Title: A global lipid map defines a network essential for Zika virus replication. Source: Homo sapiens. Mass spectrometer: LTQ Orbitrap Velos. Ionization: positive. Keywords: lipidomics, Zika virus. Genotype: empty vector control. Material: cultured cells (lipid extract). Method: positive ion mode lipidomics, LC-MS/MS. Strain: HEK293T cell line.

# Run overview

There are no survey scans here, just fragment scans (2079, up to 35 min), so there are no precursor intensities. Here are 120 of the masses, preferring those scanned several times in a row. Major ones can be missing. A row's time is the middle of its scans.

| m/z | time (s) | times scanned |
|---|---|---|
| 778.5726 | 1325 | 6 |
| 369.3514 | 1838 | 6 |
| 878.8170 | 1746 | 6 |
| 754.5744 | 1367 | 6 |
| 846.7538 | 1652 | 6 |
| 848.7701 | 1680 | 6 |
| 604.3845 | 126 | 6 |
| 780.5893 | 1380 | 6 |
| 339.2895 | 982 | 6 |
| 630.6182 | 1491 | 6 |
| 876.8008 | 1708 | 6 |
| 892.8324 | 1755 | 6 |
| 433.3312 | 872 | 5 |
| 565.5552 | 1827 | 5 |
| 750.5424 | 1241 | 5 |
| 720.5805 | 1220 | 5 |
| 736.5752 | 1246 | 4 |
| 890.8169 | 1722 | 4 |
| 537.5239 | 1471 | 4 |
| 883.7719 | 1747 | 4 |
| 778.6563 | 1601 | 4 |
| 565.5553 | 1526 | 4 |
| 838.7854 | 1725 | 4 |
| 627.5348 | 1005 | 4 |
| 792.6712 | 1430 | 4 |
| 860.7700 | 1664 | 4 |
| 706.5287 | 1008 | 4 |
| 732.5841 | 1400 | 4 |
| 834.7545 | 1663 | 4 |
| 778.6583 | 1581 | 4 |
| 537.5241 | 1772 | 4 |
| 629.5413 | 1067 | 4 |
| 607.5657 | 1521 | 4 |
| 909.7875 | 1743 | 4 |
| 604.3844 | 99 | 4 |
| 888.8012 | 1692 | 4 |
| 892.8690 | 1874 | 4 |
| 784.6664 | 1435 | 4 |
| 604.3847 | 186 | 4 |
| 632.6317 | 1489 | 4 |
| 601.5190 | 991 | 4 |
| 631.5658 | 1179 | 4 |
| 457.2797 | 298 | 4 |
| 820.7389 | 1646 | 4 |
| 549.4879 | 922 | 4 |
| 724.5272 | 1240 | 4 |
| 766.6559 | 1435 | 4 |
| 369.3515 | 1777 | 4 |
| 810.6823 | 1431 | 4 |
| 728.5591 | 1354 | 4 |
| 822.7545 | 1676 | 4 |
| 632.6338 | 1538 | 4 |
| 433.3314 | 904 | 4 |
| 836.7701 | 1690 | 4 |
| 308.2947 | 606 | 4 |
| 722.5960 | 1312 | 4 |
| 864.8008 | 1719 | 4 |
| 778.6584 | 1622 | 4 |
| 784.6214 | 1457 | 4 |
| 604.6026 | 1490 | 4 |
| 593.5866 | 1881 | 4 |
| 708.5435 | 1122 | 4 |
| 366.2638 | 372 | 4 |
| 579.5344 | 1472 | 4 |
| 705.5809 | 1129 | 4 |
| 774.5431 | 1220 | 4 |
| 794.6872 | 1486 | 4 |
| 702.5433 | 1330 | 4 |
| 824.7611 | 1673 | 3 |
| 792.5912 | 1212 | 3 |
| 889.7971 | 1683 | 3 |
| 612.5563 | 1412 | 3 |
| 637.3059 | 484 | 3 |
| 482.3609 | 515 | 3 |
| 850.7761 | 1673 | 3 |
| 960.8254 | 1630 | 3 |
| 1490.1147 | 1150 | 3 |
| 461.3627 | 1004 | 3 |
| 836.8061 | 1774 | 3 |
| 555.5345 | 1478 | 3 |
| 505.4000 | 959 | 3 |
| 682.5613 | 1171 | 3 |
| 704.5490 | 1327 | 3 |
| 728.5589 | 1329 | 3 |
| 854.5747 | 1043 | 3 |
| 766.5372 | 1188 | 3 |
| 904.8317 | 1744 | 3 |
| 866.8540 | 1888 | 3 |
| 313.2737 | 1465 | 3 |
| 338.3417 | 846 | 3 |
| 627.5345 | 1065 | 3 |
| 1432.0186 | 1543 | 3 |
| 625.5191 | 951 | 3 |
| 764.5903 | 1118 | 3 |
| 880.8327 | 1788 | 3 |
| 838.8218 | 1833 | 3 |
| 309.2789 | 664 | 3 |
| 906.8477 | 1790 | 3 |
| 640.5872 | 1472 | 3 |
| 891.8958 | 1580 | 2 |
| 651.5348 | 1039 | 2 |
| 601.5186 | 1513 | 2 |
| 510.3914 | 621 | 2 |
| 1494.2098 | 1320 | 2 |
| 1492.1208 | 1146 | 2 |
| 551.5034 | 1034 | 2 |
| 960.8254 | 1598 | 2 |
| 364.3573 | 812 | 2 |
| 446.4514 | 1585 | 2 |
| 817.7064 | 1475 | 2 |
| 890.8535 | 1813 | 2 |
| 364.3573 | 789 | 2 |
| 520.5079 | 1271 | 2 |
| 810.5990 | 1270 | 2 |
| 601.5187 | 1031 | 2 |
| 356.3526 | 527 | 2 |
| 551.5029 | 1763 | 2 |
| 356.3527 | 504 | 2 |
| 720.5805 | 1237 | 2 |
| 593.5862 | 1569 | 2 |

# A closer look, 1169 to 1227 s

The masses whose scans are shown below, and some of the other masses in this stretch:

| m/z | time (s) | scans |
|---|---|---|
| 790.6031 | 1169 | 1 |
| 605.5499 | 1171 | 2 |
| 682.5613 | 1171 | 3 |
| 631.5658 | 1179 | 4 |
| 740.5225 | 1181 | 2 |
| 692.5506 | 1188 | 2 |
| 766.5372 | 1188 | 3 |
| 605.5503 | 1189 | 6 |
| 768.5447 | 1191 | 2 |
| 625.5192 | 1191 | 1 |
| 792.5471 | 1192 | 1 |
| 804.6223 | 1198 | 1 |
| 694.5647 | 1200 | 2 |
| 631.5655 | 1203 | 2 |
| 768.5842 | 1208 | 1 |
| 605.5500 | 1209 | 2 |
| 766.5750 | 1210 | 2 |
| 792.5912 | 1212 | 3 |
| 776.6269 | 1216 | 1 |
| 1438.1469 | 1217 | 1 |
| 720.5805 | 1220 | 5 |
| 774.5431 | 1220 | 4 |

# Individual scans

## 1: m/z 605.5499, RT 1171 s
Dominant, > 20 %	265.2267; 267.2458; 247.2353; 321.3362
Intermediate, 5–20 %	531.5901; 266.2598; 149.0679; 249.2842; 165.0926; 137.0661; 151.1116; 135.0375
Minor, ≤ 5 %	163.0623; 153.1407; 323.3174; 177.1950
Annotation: The ion is C39H73O4+. This scan alone may not settle the call. Much of the strong signal is not assigned to this ion.

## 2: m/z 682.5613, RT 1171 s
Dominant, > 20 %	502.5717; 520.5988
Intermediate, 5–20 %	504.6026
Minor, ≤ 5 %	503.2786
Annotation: Reads as inorganic or metal-containing ion. (p = 0.80)

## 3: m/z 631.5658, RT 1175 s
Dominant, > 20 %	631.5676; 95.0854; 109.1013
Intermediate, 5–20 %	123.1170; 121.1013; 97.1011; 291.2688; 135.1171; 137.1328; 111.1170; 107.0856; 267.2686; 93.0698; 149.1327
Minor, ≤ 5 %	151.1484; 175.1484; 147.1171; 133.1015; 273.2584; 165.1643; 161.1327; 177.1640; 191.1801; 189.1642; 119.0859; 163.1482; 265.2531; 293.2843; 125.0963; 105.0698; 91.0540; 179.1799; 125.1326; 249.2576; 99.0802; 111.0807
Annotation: Ion formula probably C41H75O4+.
Peak assignments: 93.0698 = C7H9+; 95.0854 = C7H11+; 97.1011 = C7H13+; 107.0856 = C8H11+; 109.1013 = C8H13+; 111.1170 = C8H15+; 119.0859 = C9H11+; 121.1013 = C9H13+; 123.1170 = C9H15+; 125.0963 = C8H13O+; 133.1015 = C10H13+; 135.1171 = C10H15+; 137.1328 = C10H17+; 147.1171 = C11H15+; 149.1327 = C11H17+; 151.1484 = C11H19+; 161.1327 = C12H17+; 163.1482 = C12H19+; 165.1643 = C12H21+; 175.1484 = C13H19+; 177.1640 = C13H21+; 189.1642 = C14H21+; 191.1801 = C14H23+; 265.2531 = C18H33O+; 267.2686 = C18H35O+; 273.2584 = C20H33+; 291.2688 = C20H35O+; 293.2843 = C20H37O+; 631.5676 = C41H75O4+ (precursor)

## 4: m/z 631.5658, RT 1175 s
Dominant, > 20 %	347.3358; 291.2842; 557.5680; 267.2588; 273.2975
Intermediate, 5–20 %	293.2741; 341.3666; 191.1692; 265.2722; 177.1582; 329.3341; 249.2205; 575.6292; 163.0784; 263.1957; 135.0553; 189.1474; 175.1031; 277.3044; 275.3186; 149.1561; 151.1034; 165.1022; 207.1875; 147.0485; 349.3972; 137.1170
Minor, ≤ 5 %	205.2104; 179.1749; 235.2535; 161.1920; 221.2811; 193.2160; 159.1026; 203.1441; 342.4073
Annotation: Ion formula probably C41H75O4+. Much of the strong signal is not assigned to this ion.

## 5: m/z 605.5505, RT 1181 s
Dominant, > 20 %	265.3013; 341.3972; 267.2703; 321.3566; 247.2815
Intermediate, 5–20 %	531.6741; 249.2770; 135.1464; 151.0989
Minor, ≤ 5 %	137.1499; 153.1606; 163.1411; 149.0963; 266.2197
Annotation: The ion is C39H73O4+. This scan alone may not settle the call.

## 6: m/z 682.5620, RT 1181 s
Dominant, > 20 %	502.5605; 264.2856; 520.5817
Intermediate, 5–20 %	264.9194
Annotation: The ion is C40H76NO7+. This scan alone may not settle the call.

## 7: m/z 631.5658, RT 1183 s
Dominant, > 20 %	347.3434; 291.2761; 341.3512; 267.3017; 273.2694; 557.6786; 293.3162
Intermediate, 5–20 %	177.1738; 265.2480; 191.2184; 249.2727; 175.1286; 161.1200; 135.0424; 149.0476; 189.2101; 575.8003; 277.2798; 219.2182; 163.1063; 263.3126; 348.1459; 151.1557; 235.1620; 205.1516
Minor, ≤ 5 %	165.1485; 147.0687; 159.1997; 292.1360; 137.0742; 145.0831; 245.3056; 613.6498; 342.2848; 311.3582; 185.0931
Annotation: The ion is C41H75O4+. This scan alone may not settle the call. Much of the strong signal is not assigned to this ion.

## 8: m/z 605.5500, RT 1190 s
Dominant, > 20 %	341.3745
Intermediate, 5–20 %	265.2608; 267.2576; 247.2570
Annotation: The ion is C39H73O4+. This scan alone may not settle the call.

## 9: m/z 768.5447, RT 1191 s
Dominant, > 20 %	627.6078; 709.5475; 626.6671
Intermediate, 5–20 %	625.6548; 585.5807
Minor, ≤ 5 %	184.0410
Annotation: The ion is C43H77NO8P+. The selected precursor is its M+2 isotope peak.

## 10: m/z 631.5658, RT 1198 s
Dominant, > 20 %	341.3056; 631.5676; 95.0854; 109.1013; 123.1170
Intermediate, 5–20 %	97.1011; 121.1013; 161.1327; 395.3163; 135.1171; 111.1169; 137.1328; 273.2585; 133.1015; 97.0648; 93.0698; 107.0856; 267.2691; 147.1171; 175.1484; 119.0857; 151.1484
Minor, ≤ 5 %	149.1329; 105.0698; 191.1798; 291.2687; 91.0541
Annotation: C41H75O4+; most likely C41H76O5 as [M+H-H2O]+. No structure assigned. (p = 0.91).
Peak assignments: 93.0698 = C7H9+; 95.0854 = C7H11+; 97.0648 = C6H9O+; 97.1011 = C7H13+; 107.0856 = C8H11+; 109.1013 = C8H13+; 111.1169 = C8H15+; 119.0857 = C9H11+; 121.1013 = C9H13+; 123.1170 = C9H15+; 133.1015 = C10H13+; 135.1171 = C10H15+; 137.1328 = C10H17+; 147.1171 = C11H15+; 151.1484 = C11H19+; 161.1327 = C12H17+; 175.1484 = C13H19+; 267.2691 = C18H35O+; 273.2585 = C20H33+; 341.3056 = C21H41O3+; 395.3163 = C24H43O4+; 631.5676 = C41H75O4+ (precursor)

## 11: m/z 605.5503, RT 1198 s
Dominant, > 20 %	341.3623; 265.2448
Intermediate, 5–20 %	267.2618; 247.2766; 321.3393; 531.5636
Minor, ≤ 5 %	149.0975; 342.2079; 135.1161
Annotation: The ion is C39H73O4+. This scan alone may not settle the call.

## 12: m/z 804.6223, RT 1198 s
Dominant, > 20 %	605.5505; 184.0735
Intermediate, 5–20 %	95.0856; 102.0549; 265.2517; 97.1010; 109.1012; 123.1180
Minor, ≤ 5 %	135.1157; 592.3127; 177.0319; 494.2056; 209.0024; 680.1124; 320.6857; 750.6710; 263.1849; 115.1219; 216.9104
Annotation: By mass alone: 109.1012 C8H13+, 102.0549 C4H8NO2+, 97.1010 C7H13+, 95.0856 C7H11+.

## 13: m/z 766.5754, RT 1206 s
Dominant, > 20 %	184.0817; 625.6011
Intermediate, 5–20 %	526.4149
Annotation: Ion formula probably C44H81NO7P+.

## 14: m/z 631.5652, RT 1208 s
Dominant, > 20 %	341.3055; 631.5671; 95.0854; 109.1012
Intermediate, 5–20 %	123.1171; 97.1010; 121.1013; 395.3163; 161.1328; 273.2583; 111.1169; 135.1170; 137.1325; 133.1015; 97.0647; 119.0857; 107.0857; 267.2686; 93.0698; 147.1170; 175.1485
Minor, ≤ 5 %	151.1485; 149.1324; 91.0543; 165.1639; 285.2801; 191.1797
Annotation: C41H75O4+; most likely C41H76O5 as [M+H-H2O]+. No structure assigned. (p = 0.91).
Peak assignments: 93.0698 = C7H9+; 95.0854 = C7H11+; 97.0647 = C6H9O+; 97.1010 = C7H13+; 107.0857 = C8H11+; 109.1012 = C8H13+; 111.1169 = C8H15+; 119.0857 = C9H11+; 121.1013 = C9H13+; 123.1171 = C9H15+; 133.1015 = C10H13+; 135.1170 = C10H15+; 137.1325 = C10H17+; 147.1170 = C11H15+; 149.1324 = C11H17+; 151.1485 = C11H19+; 161.1328 = C12H17+; 175.1485 = C13H19+; 267.2686 = C18H35O+; 273.2583 = C20H33+; 341.3055 = C21H41O3+; 395.3163 = C24H43O4+; 631.5671 = C41H75O4+ (precursor)

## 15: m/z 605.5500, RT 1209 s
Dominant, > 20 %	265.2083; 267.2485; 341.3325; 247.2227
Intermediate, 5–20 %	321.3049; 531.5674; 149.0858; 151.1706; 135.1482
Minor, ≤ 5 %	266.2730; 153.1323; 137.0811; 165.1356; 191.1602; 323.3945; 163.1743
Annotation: The ion is C39H73O4+. This scan alone may not settle the call. Much of the strong signal is not assigned to this ion.

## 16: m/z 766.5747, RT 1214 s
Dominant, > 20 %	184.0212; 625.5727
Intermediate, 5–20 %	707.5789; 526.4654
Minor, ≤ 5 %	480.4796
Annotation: Ion formula probably C44H81NO7P+. Much of the strong signal is not assigned to this ion.

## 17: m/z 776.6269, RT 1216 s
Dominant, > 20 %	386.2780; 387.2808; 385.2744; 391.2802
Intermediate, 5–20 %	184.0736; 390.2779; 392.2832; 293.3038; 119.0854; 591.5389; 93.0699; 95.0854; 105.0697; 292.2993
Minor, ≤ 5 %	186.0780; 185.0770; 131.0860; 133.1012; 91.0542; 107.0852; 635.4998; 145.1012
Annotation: By mass alone: 119.0854 C9H11+, 105.0697 C8H9+, 95.0854 C7H11+, 93.0699 C7H9+.

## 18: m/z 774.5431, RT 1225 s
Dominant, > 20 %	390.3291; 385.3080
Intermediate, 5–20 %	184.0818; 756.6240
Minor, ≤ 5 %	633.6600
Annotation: The ion is C45H77NO7P+. This scan alone may not settle the call. (p = 0.97)

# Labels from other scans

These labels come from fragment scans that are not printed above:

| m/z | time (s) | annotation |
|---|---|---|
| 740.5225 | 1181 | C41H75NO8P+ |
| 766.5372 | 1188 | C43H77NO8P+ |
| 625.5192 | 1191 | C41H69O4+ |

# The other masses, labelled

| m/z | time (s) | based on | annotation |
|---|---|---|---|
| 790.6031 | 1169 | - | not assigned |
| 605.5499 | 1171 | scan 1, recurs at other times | probably C39H73O4+ (the spectrum may be mixed) (perhaps background, or a peak's tail) |
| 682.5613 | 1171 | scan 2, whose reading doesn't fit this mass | not assigned |
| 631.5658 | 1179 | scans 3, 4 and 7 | tentatively C41H75O4+ |
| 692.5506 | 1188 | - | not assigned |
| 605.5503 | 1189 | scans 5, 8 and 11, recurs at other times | probably C39H73O4+ (perhaps background, or a peak's tail) |
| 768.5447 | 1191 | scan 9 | perhaps an isotope peak of C43H77NO8P+ |
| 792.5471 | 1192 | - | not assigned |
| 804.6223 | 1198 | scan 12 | not assigned |
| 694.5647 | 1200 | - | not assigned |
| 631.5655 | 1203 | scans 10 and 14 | probably C41H76O5 [M+H-H2O]+ |
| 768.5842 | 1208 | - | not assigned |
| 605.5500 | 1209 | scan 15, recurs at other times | probably C39H73O4+ (the spectrum may be mixed) (perhaps background, or a peak's tail) |
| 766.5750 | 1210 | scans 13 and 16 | tentatively C44H81NO7P+ |
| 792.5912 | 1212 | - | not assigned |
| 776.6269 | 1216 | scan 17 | not assigned |
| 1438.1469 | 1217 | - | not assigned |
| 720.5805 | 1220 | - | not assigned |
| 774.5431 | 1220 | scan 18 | probably C45H77NO7P+ |